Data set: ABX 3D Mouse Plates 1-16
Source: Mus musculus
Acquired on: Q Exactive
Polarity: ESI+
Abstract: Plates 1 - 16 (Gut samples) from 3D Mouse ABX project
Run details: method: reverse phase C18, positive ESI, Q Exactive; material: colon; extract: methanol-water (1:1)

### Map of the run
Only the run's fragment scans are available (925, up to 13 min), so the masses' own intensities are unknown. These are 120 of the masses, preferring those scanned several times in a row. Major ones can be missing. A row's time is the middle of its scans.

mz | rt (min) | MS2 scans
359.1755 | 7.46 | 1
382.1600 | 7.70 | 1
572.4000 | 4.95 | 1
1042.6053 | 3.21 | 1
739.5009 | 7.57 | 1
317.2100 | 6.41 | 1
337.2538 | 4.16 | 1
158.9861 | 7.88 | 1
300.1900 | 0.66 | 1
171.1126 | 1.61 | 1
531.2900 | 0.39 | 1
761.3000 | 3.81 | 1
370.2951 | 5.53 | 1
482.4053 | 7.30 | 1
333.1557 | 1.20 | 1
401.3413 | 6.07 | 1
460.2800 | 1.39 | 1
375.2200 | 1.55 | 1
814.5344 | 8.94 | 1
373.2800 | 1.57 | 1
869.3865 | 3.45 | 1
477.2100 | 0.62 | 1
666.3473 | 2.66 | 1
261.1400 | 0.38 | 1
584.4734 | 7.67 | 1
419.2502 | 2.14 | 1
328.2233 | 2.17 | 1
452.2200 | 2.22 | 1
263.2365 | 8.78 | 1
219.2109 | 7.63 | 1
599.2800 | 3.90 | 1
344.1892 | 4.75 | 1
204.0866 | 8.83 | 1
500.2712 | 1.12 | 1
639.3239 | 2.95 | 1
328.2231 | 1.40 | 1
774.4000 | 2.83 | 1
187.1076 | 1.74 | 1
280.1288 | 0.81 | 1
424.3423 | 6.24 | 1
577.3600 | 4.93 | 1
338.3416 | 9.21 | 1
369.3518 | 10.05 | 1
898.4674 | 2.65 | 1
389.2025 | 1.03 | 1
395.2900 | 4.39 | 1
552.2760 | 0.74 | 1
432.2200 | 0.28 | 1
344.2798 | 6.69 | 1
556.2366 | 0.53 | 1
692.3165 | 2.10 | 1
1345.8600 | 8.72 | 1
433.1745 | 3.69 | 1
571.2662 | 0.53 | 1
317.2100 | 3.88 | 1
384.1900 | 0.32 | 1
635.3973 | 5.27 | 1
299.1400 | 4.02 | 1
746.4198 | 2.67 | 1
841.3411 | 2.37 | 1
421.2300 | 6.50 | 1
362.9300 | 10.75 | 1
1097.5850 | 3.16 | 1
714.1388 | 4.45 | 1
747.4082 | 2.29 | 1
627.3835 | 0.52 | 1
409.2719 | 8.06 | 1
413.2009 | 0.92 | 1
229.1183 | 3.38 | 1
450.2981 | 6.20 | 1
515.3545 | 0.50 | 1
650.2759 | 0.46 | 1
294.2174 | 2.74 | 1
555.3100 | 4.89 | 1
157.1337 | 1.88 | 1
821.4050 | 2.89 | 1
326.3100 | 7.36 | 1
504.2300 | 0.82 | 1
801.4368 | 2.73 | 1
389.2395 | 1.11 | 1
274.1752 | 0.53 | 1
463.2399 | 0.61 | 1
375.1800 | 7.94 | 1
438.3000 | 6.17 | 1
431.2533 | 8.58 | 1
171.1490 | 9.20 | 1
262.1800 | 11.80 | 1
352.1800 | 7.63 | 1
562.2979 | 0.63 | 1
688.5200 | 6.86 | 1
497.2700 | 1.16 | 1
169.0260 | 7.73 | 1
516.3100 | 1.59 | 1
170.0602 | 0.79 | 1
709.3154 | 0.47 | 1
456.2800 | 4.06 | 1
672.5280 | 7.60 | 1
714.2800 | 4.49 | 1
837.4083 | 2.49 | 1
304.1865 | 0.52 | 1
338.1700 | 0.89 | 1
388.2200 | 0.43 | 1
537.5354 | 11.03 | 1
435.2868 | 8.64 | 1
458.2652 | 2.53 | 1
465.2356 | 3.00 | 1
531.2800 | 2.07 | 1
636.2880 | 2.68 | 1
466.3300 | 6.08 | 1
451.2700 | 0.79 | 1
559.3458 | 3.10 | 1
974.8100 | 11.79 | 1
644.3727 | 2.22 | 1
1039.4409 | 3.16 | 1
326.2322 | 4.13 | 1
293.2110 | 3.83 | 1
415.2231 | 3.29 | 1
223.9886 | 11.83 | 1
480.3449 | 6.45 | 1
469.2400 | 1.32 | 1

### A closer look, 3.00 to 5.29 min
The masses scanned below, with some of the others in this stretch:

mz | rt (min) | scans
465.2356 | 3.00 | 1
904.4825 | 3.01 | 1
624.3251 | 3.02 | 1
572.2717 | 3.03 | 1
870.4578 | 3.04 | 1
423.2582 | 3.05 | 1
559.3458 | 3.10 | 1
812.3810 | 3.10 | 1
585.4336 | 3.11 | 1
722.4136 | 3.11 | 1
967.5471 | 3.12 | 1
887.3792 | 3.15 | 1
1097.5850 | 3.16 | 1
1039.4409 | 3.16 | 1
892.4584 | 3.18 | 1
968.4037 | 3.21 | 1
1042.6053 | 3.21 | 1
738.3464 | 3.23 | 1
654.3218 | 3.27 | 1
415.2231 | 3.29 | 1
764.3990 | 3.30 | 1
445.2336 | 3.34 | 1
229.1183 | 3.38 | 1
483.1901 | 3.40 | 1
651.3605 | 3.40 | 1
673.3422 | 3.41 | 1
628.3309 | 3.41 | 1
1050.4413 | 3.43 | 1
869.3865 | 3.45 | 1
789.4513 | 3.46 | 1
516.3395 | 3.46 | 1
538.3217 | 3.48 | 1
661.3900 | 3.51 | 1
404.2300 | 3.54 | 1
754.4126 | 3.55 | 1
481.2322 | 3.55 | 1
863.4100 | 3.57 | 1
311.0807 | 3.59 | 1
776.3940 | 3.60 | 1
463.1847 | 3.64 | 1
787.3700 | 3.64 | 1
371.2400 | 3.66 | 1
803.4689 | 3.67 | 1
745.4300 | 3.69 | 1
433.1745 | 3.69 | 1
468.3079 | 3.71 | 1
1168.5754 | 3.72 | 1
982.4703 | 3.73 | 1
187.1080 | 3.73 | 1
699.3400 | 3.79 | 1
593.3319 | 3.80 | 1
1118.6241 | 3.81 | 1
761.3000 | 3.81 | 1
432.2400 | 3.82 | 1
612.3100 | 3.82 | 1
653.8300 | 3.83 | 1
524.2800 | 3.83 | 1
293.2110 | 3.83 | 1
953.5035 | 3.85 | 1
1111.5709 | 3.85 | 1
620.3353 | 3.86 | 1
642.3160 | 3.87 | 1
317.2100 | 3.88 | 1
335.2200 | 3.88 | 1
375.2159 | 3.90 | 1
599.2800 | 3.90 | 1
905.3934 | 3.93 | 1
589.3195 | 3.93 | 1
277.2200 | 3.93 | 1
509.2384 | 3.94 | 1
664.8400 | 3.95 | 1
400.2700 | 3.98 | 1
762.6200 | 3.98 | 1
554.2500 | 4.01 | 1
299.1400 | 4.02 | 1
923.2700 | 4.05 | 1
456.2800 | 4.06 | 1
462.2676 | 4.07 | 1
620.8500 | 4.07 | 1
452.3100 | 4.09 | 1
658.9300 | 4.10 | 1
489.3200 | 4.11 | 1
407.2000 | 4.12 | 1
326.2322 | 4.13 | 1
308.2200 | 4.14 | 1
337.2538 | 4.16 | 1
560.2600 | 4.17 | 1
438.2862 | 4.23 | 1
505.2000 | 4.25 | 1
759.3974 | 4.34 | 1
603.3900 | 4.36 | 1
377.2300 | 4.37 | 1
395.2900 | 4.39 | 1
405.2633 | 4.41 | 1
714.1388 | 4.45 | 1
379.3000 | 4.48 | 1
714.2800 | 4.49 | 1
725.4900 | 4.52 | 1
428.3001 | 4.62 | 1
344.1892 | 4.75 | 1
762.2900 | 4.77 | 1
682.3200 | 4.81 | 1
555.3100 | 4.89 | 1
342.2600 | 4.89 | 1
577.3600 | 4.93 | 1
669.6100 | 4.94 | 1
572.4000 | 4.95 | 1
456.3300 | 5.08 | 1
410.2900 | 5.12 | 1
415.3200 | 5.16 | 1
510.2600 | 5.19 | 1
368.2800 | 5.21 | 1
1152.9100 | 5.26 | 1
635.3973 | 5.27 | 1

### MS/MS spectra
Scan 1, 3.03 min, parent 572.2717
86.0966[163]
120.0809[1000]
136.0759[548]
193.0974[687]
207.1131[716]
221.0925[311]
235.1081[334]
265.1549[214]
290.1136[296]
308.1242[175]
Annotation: C28H38N5O8+; most likely C28H37N5O8 as [M+H]+. No structure assigned. (p = 0.99).
Peak assignments: 86.0966 C5H12N+; 120.0809 C8H10N+; 136.0759 C8H10NO+; 193.0974 C10H13N2O2+; 207.1131 C11H15N2O2+; 221.0925 C11H13N2O3+; 235.1081 C12H15N2O3+; 265.1549 C14H21N2O3+; 290.1136 C14H16N3O4+; 308.1242 C14H18N3O5+
Structure candidates for C28H37N5O8 [M+H]+, most likely first: CC(C)C(NC(=O)C(Cc1ccccc1)NC(=O)C(CO)NC(=O)C(Cc1ccc(O)cc1)NC(=O)CN)C(=O)O (in silico), p=21%; something else, p=79%

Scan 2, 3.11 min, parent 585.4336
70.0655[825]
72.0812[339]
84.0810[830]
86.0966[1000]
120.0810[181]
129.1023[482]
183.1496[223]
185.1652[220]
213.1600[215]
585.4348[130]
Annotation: C29H57N6O6+; most likely C29H56N6O6 as [M+H]+. No structure assigned. (p = 0.99).
Peak assignments: 70.0655 C4H8N+; 72.0812 C4H10N+; 84.0810 C5H10N+; 86.0966 C5H12N+; 120.0810 C8H10N+; 183.1496 C10H19N2O+; 185.1652 C10H21N2O+; 213.1600 C11H21N2O2+; 585.4348 precursor

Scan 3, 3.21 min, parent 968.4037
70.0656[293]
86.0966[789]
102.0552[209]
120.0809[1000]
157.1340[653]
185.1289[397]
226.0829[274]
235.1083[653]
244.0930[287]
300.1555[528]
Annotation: Low-mass fragments fit 157.1340 C8H17N2O+, 120.0809 C8H10N+, 102.0552 C4H8NO2+, 86.0966 C5H12N+, 70.0656 C4H8N+. Commonly read as 120.0809 (phenylalanine immonium), 86.0966 (leucine or isoleucine immonium), 70.0656 (proline immonium), though other structures fit.

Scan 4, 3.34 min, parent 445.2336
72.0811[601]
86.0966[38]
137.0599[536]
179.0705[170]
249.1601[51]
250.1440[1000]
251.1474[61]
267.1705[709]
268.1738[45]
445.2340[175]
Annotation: [M+H]+ of C24H32N2O6; best candidate, uncertain: JBIR-94, COc1cc(CCC(=O)NCCCCNC(=O)CCc2ccc(O)c(OC)c2)ccc1O. (p = 0.70). Class: Phenols.
Peak assignments: 72.0811 C4H10N+; 137.0599 C8H9O2+; 179.0705 C10H11O3+; 249.1601 C14H21N2O2+; 250.1440 C14H20NO3+; 267.1705 C14H23N2O3+; 445.2340 precursor
Structure candidates for C24H32N2O6 [M+H]+, most likely first: JBIR-94, COc1cc(CCC(=O)NCCCCNC(=O)CCc2ccc(O)c(OC)c2)ccc1O, p=70%; something else, p=30%

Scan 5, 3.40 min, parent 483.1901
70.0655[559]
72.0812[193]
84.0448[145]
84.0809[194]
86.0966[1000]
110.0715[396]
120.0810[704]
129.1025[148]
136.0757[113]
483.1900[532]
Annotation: Comes out with scan 4, and together they fit one molecule, C24H32N2O6, as [M+H]+ there and [M+K]+ here. From this scan alone: Low-mass fragments fit 120.0810 C8H10N+, 110.0715 C5H8N3+, 86.0966 C5H12N+, 84.0809 C5H10N+, 84.0448 C4H6NO+, 72.0812 C4H10N+, 70.0655 C4H8N+. Commonly read as 120.0810 (phenylalanine immonium), 110.0715 (histidine immonium), 86.0966 (leucine or isoleucine immonium), though other structures fit.

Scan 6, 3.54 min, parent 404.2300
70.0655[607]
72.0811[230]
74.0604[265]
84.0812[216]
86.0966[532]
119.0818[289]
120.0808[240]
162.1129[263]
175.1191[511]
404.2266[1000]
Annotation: Low-mass fragments fit 162.1129 C7H16NO3+, 120.0808 C8H10N+, 119.0818 C4H11N2O2+, 86.0966 C5H12N+, 84.0812 C5H10N+, 74.0604 C3H8NO+, 72.0811 C4H10N+, 70.0655 C4H8N+. Commonly read as 120.0808 (phenylalanine immonium), 86.0966 (leucine or isoleucine immonium), 84.0812 (lysine or pipecolate immonium), though other structures fit.

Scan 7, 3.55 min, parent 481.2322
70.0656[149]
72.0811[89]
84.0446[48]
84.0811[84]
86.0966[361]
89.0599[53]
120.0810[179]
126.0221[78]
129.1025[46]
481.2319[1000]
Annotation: Best ion formula, uncertain: C25H34N2NaO6+. This ion alone may not settle the call. (p = 0.73).
Peak assignments: 70.0656 C4H8N+; 72.0811 C4H10N+; 84.0446 C4H6NO+; 84.0811 C5H10N+; 86.0966 C5H12N+; 120.0810 C8H10N+; 481.2319 precursor

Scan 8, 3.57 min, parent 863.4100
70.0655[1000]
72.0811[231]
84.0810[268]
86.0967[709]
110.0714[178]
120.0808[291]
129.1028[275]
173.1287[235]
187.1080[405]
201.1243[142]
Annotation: Low-mass fragments fit 173.1287 C8H17N2O2+, 120.0808 C8H10N+, 110.0714 C5H8N3+, 86.0967 C5H12N+, 84.0810 C5H10N+, 72.0811 C4H10N+, 70.0655 C4H8N+. Commonly read as 120.0808 (phenylalanine immonium), 110.0714 (histidine immonium), 86.0967 (leucine or isoleucine immonium), though other structures fit.

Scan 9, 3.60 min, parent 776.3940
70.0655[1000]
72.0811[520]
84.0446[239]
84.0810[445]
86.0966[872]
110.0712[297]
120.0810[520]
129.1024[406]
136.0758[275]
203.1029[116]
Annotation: Low-mass fragments fit 136.0758 C8H10NO+, 120.0810 C8H10N+, 110.0712 C5H8N3+, 86.0966 C5H12N+, 84.0810 C5H10N+, 84.0446 C4H6NO+, 72.0811 C4H10N+, 70.0655 C4H8N+. Commonly read as 136.0758 (tyrosine immonium), 120.0810 (phenylalanine immonium), 110.0712 (histidine immonium), though other structures fit.

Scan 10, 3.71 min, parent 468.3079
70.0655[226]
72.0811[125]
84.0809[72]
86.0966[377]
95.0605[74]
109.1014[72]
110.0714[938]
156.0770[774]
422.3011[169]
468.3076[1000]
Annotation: Best ion formula, uncertain: C24H42N3O6+. This scan alone may not settle the call. (p = 0.73).
Peak assignments: 70.0655 C4H8N+; 72.0811 C4H10N+; 84.0809 C5H10N+; 86.0966 C5H12N+; 95.0605 C5H7N2+; 109.1014 C8H13+; 110.0714 C5H8N3+; 156.0770 C6H10N3O2+; 422.3011 C23H40N3O4+ (loss of CH2O2); 468.3076 precursor

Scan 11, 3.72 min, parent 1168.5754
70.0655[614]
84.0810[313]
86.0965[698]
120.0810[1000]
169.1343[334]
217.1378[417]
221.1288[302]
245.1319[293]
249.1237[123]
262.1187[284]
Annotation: Low-mass fragments fit 169.1343 C9H17N2O+, 120.0810 C8H10N+, 86.0965 C5H12N+, 84.0810 C5H10N+, 70.0655 C4H8N+. Commonly read as 120.0810 (phenylalanine immonium), 86.0965 (leucine or isoleucine immonium), 84.0810 (lysine or pipecolate immonium), though other structures fit.

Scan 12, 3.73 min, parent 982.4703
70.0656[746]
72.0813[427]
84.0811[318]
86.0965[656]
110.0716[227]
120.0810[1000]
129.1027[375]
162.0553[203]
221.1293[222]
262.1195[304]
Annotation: Low-mass fragments fit 120.0810 C8H10N+, 110.0716 C5H8N3+, 86.0965 C5H12N+, 84.0811 C5H10N+, 72.0813 C4H10N+, 70.0656 C4H8N+. Commonly read as 120.0810 (phenylalanine immonium), 110.0716 (histidine immonium), 86.0965 (leucine or isoleucine immonium), though other structures fit.

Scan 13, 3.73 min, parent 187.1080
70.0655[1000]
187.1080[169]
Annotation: C8H15N2O3+; most likely C8H14N2O3 as [M+H]+. No structure assigned. (p = 0.85). Class: Carboxylic acids and derivatives.
Peak assignments: 70.0655 C4H8N+; 187.1080 precursor
Structure candidates for C8H14N2O3 [M+H]+, most likely first: Alanyl-proline, CC(N)C(=O)N1CCCC1C(=O)O, p=29%; Methyl prolylglycinate, COC(=O)CNC(=O)C1CCCN1, p=7%; something else, p=64%

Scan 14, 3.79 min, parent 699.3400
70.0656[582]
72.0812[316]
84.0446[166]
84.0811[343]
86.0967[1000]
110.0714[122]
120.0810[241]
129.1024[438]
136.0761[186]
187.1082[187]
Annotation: Low-mass fragments fit 136.0761 C8H10NO+, 120.0810 C8H10N+, 110.0714 C5H8N3+, 86.0967 C5H12N+, 84.0811 C5H10N+, 84.0446 C4H6NO+, 72.0812 C4H10N+, 70.0656 C4H8N+. Commonly read as 136.0761 (tyrosine immonium), 120.0810 (phenylalanine immonium), 86.0967 (leucine or isoleucine immonium), though other structures fit. Formula candidates: C40H51N4O3S2+ 0.34; C27H51N6O15+ 0.10.

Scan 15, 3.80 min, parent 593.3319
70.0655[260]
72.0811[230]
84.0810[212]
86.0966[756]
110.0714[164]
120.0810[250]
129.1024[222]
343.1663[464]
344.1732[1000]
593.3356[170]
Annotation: Best ion formula, uncertain: C33H45N4O6+. (p = 0.80). Class: Tetrapyrroles and derivatives. This scan alone may not settle the call.
Peak assignments: 70.0655 C4H8N+; 72.0811 C4H10N+; 84.0810 C5H10N+; 86.0966 C5H12N+; 110.0714 C5H8N3+; 120.0810 C8H10N+; 343.1663 C19H23N2O4+; 344.1732 C19H24N2O4+•; 593.3356 precursor
Structure candidates for C33H44N4O6 [M+H]+, most likely first: CCC1=C(C)C(Cc2[nH]c(C=C3N=C(CC4NC(=O)C(C)C4CC)C(C)=C3CCC(=O)O)c(CCC(=O)O)c2C)NC1=O (in silico), p=11%; something else, p=89%

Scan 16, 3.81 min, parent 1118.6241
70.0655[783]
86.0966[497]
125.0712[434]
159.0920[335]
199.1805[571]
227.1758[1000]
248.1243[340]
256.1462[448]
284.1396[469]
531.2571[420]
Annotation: C56H84N11O13+; most likely C56H83N11O13 as [M+H]+. No structure assigned. (p = 0.74). Class: Polypeptides.
Peak assignments: 70.0655 C4H8N+; 86.0966 C5H12N+; 125.0712 C6H9N2O+; 159.0920 C10H11N2+; 199.1805 C11H23N2O+; 227.1758 C12H23N2O2+; 248.1243 C9H18N3O5+; 256.1462 C17H20O2+•; 284.1396 C16H18N3O2+
Structure candidates for C56H83N11O13 [M+H]+, most likely first: CC(C)CC(N)C(=O)NC(CC(C)C)C(=O)NC(C(=O)NC(C(=O)NC(Cc1ccc(O)cc1)C(=O)N1CCCC1C(=O)NC(Cc1c[nH]c2ccccc12)C(=O)NC(C(=O)NC(CCC(N)=O)C(=O)O)C(C)O)C(C)C)C(C)C (in silico), p=16%; something else, p=84%

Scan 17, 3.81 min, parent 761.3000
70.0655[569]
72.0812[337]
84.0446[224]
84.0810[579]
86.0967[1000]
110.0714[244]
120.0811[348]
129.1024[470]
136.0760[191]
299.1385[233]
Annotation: Best ion formula, uncertain: C39H45N4O12+. This scan alone may not settle the call. (p = 0.83).
Peak assignments: 70.0655 C4H8N+; 72.0812 C4H10N+; 84.0446 C4H6NO+; 84.0810 C5H10N+; 86.0967 C5H12N+; 110.0714 C5H8N3+; 120.0811 C8H10N+; 136.0760 C8H10NO+; 299.1385 C17H19N2O3+

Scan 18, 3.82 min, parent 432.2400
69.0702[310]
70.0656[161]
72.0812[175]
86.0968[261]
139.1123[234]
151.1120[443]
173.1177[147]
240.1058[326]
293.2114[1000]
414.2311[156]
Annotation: Mass differences fit H2O to 414.2311. Formula candidates: C21H38NO6S+ 0.53. If right, neutral C21H37NO6S, [M+H]+. If C21H38NO6S+: peaks explained: 414.2311 C21H36NO5S+, 293.2114 C18H29O3+, 240.1058 C12H18NO2S+, 173.1177 C9H17O3+, 151.1120 C10H15O+, 139.1123 C9H15O+, 86.0968 C5H12N+, 72.0812 C4H10N+, 70.0656 C4H8N+, 69.0702 C5H9+.

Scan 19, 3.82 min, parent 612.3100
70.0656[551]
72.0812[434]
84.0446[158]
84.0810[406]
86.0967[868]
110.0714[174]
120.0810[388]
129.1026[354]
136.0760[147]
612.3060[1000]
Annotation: Low-mass fragments fit 136.0760 C8H10NO+, 120.0810 C8H10N+, 110.0714 C5H8N3+, 86.0967 C5H12N+, 84.0810 C5H10N+, 84.0446 C4H6NO+, 72.0812 C4H10N+, 70.0656 C4H8N+. Commonly read as 136.0760 (tyrosine immonium), 120.0810 (phenylalanine immonium), 110.0714 (histidine immonium), though other structures fit. Formula candidates: C33H46N3O6S+ 0.13.

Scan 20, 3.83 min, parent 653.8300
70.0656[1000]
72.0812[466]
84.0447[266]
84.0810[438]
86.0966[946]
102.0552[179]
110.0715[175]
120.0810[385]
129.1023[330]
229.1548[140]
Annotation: Low-mass fragments fit 120.0810 C8H10N+, 110.0715 C5H8N3+, 102.0552 C4H8NO2+, 86.0966 C5H12N+, 84.0810 C5H10N+, 84.0447 C4H6NO+, 72.0812 C4H10N+, 70.0656 C4H8N+. Commonly read as 120.0810 (phenylalanine immonium), 110.0715 (histidine immonium), 86.0966 (leucine or isoleucine immonium), though other structures fit.

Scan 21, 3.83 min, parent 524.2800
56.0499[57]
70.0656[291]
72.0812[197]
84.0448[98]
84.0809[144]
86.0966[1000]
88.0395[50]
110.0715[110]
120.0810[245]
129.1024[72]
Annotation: Low-mass fragments fit 120.0810 C8H10N+, 110.0715 C5H8N3+, 86.0966 C5H12N+, 84.0809 C5H10N+, 84.0448 C4H6NO+, 72.0812 C4H10N+, 70.0656 C4H8N+, 56.0499 C3H6N+. Commonly read as 120.0810 (phenylalanine immonium), 86.0966 (leucine or isoleucine immonium), 70.0656 (proline immonium), though other structures fit.

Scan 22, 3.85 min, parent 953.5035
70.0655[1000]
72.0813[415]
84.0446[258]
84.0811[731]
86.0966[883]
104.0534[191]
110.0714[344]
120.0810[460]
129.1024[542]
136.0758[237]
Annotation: C44H70N10NaO12+; most likely C44H70N10O12 as [M+Na]+. No structure assigned. This ion alone may not settle the call. (p = 0.71).
Peak assignments: 70.0655 C4H8N+; 72.0813 C4H10N+; 84.0446 C4H6NO+; 84.0811 C5H10N+; 86.0966 C5H12N+; 110.0714 C5H8N3+; 120.0810 C8H10N+; 136.0758 C8H10NO+

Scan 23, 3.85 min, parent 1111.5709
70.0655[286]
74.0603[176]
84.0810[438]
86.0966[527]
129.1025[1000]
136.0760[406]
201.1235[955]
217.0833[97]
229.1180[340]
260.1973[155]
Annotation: Low-mass fragments fit 136.0760 C8H10NO+, 86.0966 C5H12N+, 84.0810 C5H10N+, 74.0603 C3H8NO+, 70.0655 C4H8N+. Commonly read as 136.0760 (tyrosine immonium), 86.0966 (leucine or isoleucine immonium), 84.0810 (lysine or pipecolate immonium), though other structures fit.

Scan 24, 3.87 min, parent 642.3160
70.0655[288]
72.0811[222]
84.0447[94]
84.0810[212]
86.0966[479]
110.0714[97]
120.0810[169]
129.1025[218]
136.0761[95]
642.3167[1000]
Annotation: Low-mass fragments fit 136.0761 C8H10NO+, 120.0810 C8H10N+, 110.0714 C5H8N3+, 86.0966 C5H12N+, 84.0810 C5H10N+, 84.0447 C4H6NO+, 72.0811 C4H10N+, 70.0655 C4H8N+. Commonly read as 136.0761 (tyrosine immonium), 120.0810 (phenylalanine immonium), 110.0714 (histidine immonium), though other structures fit.

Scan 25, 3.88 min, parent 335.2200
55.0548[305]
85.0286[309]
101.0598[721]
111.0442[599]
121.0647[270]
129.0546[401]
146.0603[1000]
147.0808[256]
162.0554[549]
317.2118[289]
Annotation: Best ion formula, uncertain: C20H31O4+. (p = 0.56).
Peak assignments: 55.0548 C4H7+; 85.0286 C4H5O2+; 101.0598 C5H9O2+; 111.0442 C6H7O2+; 121.0647 C8H9O+; 129.0546 C6H9O3+; 147.0808 C10H11O+; 317.2118 C20H29O3+ (loss of H2O)
Structure candidates for C20H30O4 [M+H]+, most likely first: bis(hept-2-ynyl) hexanedioate, CCCCC#CCOC(=O)CCCCC(=O)OCC#CCCCC, p=17%; bis(cyclohexen-1-ylmethyl) hexanedioate, O=C(CCCCC(=O)OCC1=CCCCC1)OCC1=CCCCC1, p=5%; something else, p=78%

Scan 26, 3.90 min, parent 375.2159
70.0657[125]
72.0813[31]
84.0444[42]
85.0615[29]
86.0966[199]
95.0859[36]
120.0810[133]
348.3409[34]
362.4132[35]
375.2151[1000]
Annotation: Low-mass fragments fit 120.0810 C8H10N+, 95.0859 C7H11+, 86.0966 C5H12N+, 84.0444 C4H6NO+, 72.0813 C4H10N+, 70.0657 C4H8N+. Commonly read as 120.0810 (phenylalanine immonium), 86.0966 (leucine or isoleucine immonium), 84.0444 (glutamate or glutamine fragment), though other structures fit.

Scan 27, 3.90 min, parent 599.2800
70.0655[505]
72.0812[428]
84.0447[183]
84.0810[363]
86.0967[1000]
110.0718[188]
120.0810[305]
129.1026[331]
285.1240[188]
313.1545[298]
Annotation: Low-mass fragments fit 120.0810 C8H10N+, 86.0967 C5H12N+, 84.0810 C5H10N+, 84.0447 C4H6NO+, 72.0812 C4H10N+, 70.0655 C4H8N+. Commonly read as 120.0810 (phenylalanine immonium), 86.0967 (leucine or isoleucine immonium), 84.0810 (lysine or pipecolate immonium), though other structures fit. Formula candidates: C28H43N2O12+ 0.15.

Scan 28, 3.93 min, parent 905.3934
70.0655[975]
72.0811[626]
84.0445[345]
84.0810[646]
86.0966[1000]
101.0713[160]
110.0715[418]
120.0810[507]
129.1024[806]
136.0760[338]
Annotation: Low-mass fragments fit 136.0760 C8H10NO+, 120.0810 C8H10N+, 110.0715 C5H8N3+, 101.0713 C4H9N2O+, 86.0966 C5H12N+, 84.0810 C5H10N+, 84.0445 C4H6NO+, 72.0811 C4H10N+, 70.0655 C4H8N+. Commonly read as 136.0760 (tyrosine immonium), 120.0810 (phenylalanine immonium), 110.0715 (histidine immonium), though other structures fit.

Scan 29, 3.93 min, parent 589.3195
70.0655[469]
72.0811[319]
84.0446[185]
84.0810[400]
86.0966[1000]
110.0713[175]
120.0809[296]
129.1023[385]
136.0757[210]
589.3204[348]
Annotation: Low-mass fragments fit 136.0757 C8H10NO+, 120.0809 C8H10N+, 110.0713 C5H8N3+, 86.0966 C5H12N+, 84.0810 C5H10N+, 84.0446 C4H6NO+, 72.0811 C4H10N+, 70.0655 C4H8N+. Commonly read as 136.0757 (tyrosine immonium), 120.0809 (phenylalanine immonium), 110.0713 (histidine immonium), though other structures fit. Formula candidates: C25H45N6O10+ 0.27.

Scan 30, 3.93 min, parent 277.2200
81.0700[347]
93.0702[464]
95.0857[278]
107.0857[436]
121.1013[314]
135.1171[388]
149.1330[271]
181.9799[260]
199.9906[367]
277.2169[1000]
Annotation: Unknown.

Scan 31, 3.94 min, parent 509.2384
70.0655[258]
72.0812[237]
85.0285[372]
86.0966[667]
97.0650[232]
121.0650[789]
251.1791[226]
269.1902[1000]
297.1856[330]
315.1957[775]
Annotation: Low-mass fragments fit 121.0650 C8H9O+, 97.0650 C6H9O+, 86.0966 C5H12N+, 85.0285 C4H5O2+, 72.0812 C4H10N+, 70.0655 C4H8N+. Commonly read as 86.0966 (leucine or isoleucine immonium), 70.0655 (proline immonium), though other structures fit.

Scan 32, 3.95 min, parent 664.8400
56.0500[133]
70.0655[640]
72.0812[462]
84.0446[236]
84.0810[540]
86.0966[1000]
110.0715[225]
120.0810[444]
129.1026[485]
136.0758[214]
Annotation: Low-mass fragments fit 136.0758 C8H10NO+, 120.0810 C8H10N+, 110.0715 C5H8N3+, 86.0966 C5H12N+, 84.0810 C5H10N+, 84.0446 C4H6NO+, 72.0812 C4H10N+, 70.0655 C4H8N+, 56.0500 C3H6N+. Commonly read as 136.0758 (tyrosine immonium), 120.0810 (phenylalanine immonium), 110.0715 (histidine immonium), though other structures fit.

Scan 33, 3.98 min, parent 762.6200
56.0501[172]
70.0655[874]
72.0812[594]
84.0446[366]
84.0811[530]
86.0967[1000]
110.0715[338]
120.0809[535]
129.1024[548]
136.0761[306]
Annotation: Low-mass fragments fit 136.0761 C8H10NO+, 120.0809 C8H10N+, 110.0715 C5H8N3+, 86.0967 C5H12N+, 84.0811 C5H10N+, 84.0446 C4H6NO+, 72.0812 C4H10N+, 70.0655 C4H8N+, 56.0501 C3H6N+. Commonly read as 136.0761 (tyrosine immonium), 120.0809 (phenylalanine immonium), 110.0715 (histidine immonium), though other structures fit.

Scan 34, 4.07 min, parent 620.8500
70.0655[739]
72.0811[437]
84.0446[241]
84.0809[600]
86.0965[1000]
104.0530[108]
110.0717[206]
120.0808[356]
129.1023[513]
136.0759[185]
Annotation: Low-mass fragments fit 136.0759 C8H10NO+, 120.0808 C8H10N+, 110.0717 C5H8N3+, 86.0965 C5H12N+, 84.0809 C5H10N+, 84.0446 C4H6NO+, 72.0811 C4H10N+, 70.0655 C4H8N+. Commonly read as 136.0759 (tyrosine immonium), 120.0808 (phenylalanine immonium), 110.0717 (histidine immonium), though other structures fit.

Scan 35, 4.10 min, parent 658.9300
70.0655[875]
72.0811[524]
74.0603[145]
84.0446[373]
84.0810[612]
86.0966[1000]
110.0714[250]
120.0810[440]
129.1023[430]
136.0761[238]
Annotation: Low-mass fragments fit 136.0761 C8H10NO+, 120.0810 C8H10N+, 110.0714 C5H8N3+, 86.0966 C5H12N+, 84.0810 C5H10N+, 84.0446 C4H6NO+, 74.0603 C3H8NO+, 72.0811 C4H10N+, 70.0655 C4H8N+. Commonly read as 136.0761 (tyrosine immonium), 120.0810 (phenylalanine immonium), 110.0714 (histidine immonium), though other structures fit.

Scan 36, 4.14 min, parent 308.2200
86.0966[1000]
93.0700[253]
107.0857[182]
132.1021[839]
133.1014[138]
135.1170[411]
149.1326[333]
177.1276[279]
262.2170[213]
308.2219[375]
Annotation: Composition C18H30NO3+; not identified further. (p = 1.00). Class: Carboxylic acids and derivatives.
Peak assignments: 86.0966 C5H12N+; 93.0700 C7H9+; 107.0857 C8H11+; 132.1021 C6H14NO2+; 133.1014 C10H13+; 135.1170 C10H15+; 149.1326 C11H17+; 177.1276 C12H17O+; 262.2170 C17H28NO+ (loss of CH2O2); 308.2219 precursor
Structure candidates for C18H31NO4 [M+H-H2O]+, most likely first: N-[[3-Hydroxy-2-(2-pentenyl)cyclopentyl]acetyl]isoleucine, CCC=CCC1C(O)CCC1CC(=O)NC(C(=O)O)C(C)CC, p=20%; something else, p=80%

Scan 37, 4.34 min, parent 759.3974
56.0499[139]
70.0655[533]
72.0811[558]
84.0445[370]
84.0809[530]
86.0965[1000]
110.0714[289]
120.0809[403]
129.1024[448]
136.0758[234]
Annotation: Best ion formula, uncertain: C31H55N10O12+. The call may need more than this one scan. (p = 0.53).
Peak assignments: 56.0499 C3H6N+; 70.0655 C4H8N+; 72.0811 C4H10N+; 84.0445 C4H6NO+; 84.0809 C5H10N+; 86.0965 C5H12N+; 110.0714 C5H8N3+; 120.0809 C8H10N+; 136.0758 C8H10NO+

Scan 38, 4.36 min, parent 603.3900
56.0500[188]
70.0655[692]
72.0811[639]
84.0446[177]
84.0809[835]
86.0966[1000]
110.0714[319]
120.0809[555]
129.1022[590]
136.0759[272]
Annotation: Composition C31H51N6O6+; not identified further. (p = 0.99).
Peak assignments: 56.0500 C3H6N+; 70.0655 C4H8N+; 72.0811 C4H10N+; 84.0446 C4H6NO+; 84.0809 C5H10N+; 86.0966 C5H12N+; 110.0714 C5H8N3+; 120.0809 C8H10N+; 136.0759 C8H10NO+

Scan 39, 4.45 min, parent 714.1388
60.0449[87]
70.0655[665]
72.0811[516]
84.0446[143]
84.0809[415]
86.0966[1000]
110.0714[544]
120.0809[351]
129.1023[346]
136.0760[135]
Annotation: Low-mass fragments fit 136.0760 C8H10NO+, 120.0809 C8H10N+, 110.0714 C5H8N3+, 86.0966 C5H12N+, 84.0809 C5H10N+, 84.0446 C4H6NO+, 72.0811 C4H10N+, 70.0655 C4H8N+, 60.0449 C2H6NO+. Commonly read as 120.0809 (phenylalanine immonium), 110.0714 (histidine immonium), 86.0966 (leucine or isoleucine immonium), though other structures fit.

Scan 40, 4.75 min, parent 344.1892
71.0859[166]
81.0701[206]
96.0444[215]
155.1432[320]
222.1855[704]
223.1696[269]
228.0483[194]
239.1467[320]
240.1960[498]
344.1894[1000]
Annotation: C17H30NO4S+; most likely C17H29NO4S as [M+H]+. No structure assigned. (p = 0.77). Class: Carboxylic acids and derivatives.
Peak assignments: 71.0859 C5H11+; 81.0701 C6H9+; 96.0444 C5H6NO+; 155.1432 C10H19O+; 222.1855 C14H24NO+; 223.1696 C14H23O2+; 239.1467 C14H23OS+; 240.1960 C14H26NO2+; 344.1894 precursor

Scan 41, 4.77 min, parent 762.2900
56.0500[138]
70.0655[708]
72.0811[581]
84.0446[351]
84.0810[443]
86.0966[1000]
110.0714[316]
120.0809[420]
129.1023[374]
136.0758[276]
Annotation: Low-mass fragments fit 136.0758 C8H10NO+, 120.0809 C8H10N+, 110.0714 C5H8N3+, 86.0966 C5H12N+, 84.0810 C5H10N+, 84.0446 C4H6NO+, 72.0811 C4H10N+, 70.0655 C4H8N+, 56.0500 C3H6N+. Commonly read as 136.0758 (tyrosine immonium), 120.0809 (phenylalanine immonium), 110.0714 (histidine immonium), though other structures fit.

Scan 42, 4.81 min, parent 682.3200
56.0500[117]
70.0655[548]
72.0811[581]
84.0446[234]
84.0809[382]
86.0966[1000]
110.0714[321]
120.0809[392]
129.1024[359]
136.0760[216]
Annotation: Low-mass fragments fit 136.0760 C8H10NO+, 120.0809 C8H10N+, 110.0714 C5H8N3+, 86.0966 C5H12N+, 84.0809 C5H10N+, 84.0446 C4H6NO+, 72.0811 C4H10N+, 70.0655 C4H8N+, 56.0500 C3H6N+. Commonly read as 136.0760 (tyrosine immonium), 120.0809 (phenylalanine immonium), 110.0714 (histidine immonium), though other structures fit.

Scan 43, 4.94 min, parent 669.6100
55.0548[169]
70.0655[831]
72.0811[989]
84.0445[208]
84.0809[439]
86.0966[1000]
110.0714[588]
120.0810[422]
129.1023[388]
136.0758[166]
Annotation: Low-mass fragments fit 136.0758 C8H10NO+, 120.0810 C8H10N+, 110.0714 C5H8N3+, 86.0966 C5H12N+, 84.0809 C5H10N+, 84.0445 C4H6NO+, 72.0811 C4H10N+, 70.0655 C4H8N+, 55.0548 C4H7+. Commonly read as 136.0758 (tyrosine immonium), 120.0810 (phenylalanine immonium), 110.0714 (histidine immonium), though other structures fit.

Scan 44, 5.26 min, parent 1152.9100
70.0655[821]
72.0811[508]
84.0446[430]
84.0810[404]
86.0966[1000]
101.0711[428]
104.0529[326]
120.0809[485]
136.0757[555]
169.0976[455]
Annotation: Low-mass fragments fit 169.0976 C8H13N2O2+, 136.0757 C8H10NO+, 120.0809 C8H10N+, 101.0711 C4H9N2O+, 86.0966 C5H12N+, 84.0810 C5H10N+, 84.0446 C4H6NO+, 72.0811 C4H10N+, 70.0655 C4H8N+. Commonly read as 136.0757 (tyrosine immonium), 120.0809 (phenylalanine immonium), 86.0966 (leucine or isoleucine immonium), though other structures fit.

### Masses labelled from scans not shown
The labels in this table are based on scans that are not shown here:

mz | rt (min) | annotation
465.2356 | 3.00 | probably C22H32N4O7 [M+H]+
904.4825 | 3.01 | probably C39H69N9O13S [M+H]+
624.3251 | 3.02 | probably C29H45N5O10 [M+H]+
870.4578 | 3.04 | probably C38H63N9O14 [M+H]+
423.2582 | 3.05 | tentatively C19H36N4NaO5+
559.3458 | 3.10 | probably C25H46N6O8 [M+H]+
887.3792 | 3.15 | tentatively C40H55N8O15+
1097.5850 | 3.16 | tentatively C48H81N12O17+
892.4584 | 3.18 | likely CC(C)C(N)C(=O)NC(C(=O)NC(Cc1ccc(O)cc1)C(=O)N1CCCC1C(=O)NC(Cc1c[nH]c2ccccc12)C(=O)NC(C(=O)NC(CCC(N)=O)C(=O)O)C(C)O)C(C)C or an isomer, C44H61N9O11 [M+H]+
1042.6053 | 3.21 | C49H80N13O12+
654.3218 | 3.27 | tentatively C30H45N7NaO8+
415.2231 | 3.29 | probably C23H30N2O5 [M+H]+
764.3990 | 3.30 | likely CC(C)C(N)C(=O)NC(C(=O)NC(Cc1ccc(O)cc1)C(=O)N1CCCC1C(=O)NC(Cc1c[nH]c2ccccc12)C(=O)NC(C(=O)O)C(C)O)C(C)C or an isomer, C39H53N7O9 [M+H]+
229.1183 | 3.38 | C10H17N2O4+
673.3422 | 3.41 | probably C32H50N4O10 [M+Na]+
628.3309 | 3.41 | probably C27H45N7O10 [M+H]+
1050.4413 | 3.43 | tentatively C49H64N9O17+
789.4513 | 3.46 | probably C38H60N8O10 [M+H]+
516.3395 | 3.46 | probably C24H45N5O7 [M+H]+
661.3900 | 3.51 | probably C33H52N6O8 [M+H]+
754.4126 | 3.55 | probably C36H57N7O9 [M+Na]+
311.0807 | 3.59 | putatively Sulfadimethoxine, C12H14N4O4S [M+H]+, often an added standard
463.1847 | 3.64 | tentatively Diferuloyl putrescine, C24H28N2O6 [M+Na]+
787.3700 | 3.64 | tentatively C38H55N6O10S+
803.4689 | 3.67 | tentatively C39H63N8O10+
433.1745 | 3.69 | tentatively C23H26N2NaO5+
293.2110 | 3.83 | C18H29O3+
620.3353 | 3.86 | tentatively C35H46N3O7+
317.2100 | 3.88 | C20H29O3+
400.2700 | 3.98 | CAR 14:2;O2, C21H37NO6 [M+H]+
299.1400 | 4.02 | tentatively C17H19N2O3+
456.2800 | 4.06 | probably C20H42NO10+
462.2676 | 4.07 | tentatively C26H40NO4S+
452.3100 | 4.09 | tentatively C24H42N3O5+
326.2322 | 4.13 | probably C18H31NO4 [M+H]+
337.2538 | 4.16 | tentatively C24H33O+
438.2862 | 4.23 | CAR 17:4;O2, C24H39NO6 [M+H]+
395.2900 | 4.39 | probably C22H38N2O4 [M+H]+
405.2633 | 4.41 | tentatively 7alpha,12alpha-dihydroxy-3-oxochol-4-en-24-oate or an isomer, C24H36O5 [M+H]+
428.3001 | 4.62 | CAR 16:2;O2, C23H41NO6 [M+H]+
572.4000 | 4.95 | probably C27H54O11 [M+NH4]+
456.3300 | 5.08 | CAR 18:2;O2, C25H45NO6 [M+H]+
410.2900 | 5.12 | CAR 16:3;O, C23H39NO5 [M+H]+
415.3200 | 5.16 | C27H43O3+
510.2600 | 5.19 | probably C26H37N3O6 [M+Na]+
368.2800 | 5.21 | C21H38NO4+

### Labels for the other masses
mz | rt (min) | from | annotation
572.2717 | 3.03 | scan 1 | probably C28H37N5O8 [M+H]+
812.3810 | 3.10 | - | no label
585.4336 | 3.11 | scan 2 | probably C29H56N6O6 [M+H]+
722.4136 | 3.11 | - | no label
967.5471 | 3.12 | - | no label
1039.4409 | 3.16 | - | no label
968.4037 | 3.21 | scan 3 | no label
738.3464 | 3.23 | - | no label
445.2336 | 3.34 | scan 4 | tentatively JBIR-94, C24H32N2O6 [M+H]+
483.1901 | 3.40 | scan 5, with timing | probably [M+K]+ of the molecule that gives 445.2336 (tentatively JBIR-94)
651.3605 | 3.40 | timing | probably [M+H]+ of the molecule that gives 673.3422 (C32H50N4O10)
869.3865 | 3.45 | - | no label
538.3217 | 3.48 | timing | probably [M+Na]+ of the molecule that gives 516.3395 (C24H45N5O7)
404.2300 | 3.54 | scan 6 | no label
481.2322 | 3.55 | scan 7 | tentatively C25H34N2NaO6+
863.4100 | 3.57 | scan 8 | no label
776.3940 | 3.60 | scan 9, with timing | probably [M+2Na-H]+ of the molecule that gives 754.4126 (C36H57N7O9)
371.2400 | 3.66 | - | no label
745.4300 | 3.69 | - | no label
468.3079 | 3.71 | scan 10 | tentatively C24H42N3O6+
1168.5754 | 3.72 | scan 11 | no label
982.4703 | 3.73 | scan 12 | no label
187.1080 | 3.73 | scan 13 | probably C8H14N2O3 [M+H]+
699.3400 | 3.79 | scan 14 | no label
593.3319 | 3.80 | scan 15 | tentatively C33H45N4O6+
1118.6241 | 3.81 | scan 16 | probably C56H83N11O13 [M+H]+
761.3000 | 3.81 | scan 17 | tentatively C39H45N4O12+
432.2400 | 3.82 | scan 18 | no label
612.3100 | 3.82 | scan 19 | no label
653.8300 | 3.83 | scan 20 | no label
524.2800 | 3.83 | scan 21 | no label
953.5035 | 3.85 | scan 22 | probably C44H70N10O12 [M+Na]+
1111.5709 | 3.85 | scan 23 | no label
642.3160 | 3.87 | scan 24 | no label
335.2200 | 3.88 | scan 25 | tentatively C20H31O4+
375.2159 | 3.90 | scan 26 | no label
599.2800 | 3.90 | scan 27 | no label
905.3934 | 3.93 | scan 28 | no label
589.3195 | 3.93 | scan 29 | no label
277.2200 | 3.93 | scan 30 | no label
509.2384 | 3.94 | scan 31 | no label
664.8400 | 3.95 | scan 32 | no label
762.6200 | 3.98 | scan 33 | no label
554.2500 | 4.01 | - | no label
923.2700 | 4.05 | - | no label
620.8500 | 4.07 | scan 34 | no label
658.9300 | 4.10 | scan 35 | no label
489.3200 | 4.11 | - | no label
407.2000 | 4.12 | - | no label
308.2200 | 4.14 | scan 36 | C18H30NO3+
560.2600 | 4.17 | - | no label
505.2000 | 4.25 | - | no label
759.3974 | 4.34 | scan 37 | tentatively C31H55N10O12+
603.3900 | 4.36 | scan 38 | C31H51N6O6+
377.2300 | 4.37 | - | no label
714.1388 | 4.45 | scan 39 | no label
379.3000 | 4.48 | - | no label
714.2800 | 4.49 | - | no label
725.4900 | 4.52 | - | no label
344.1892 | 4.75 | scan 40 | probably C17H29NO4S [M+H]+
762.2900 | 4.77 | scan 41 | no label
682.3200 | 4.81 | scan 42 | no label
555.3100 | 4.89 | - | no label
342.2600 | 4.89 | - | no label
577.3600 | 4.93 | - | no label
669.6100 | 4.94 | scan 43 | no label
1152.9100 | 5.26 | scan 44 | no label
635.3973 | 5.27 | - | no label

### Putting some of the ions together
- At 3.34 min, 2 masses probably come from one molecule, tentatively JBIR-94 (C24H32N2O6): 445.2336 [M+H]+ and 483.1901 [M+K]+.
- At 3.41 min, 2 masses probably come from one molecule, C32H50N4O10: 673.3422 [M+Na]+ and 651.3605 [M+H]+.
- At 3.46 min, 2 masses probably come from one molecule, C24H45N5O7: 516.3395 [M+H]+ and 538.3217 [M+Na]+.
- At 3.55 min, 2 masses probably come from one molecule, C36H57N7O9: 754.4126 [M+Na]+ and 776.3940 [M+2Na-H]+.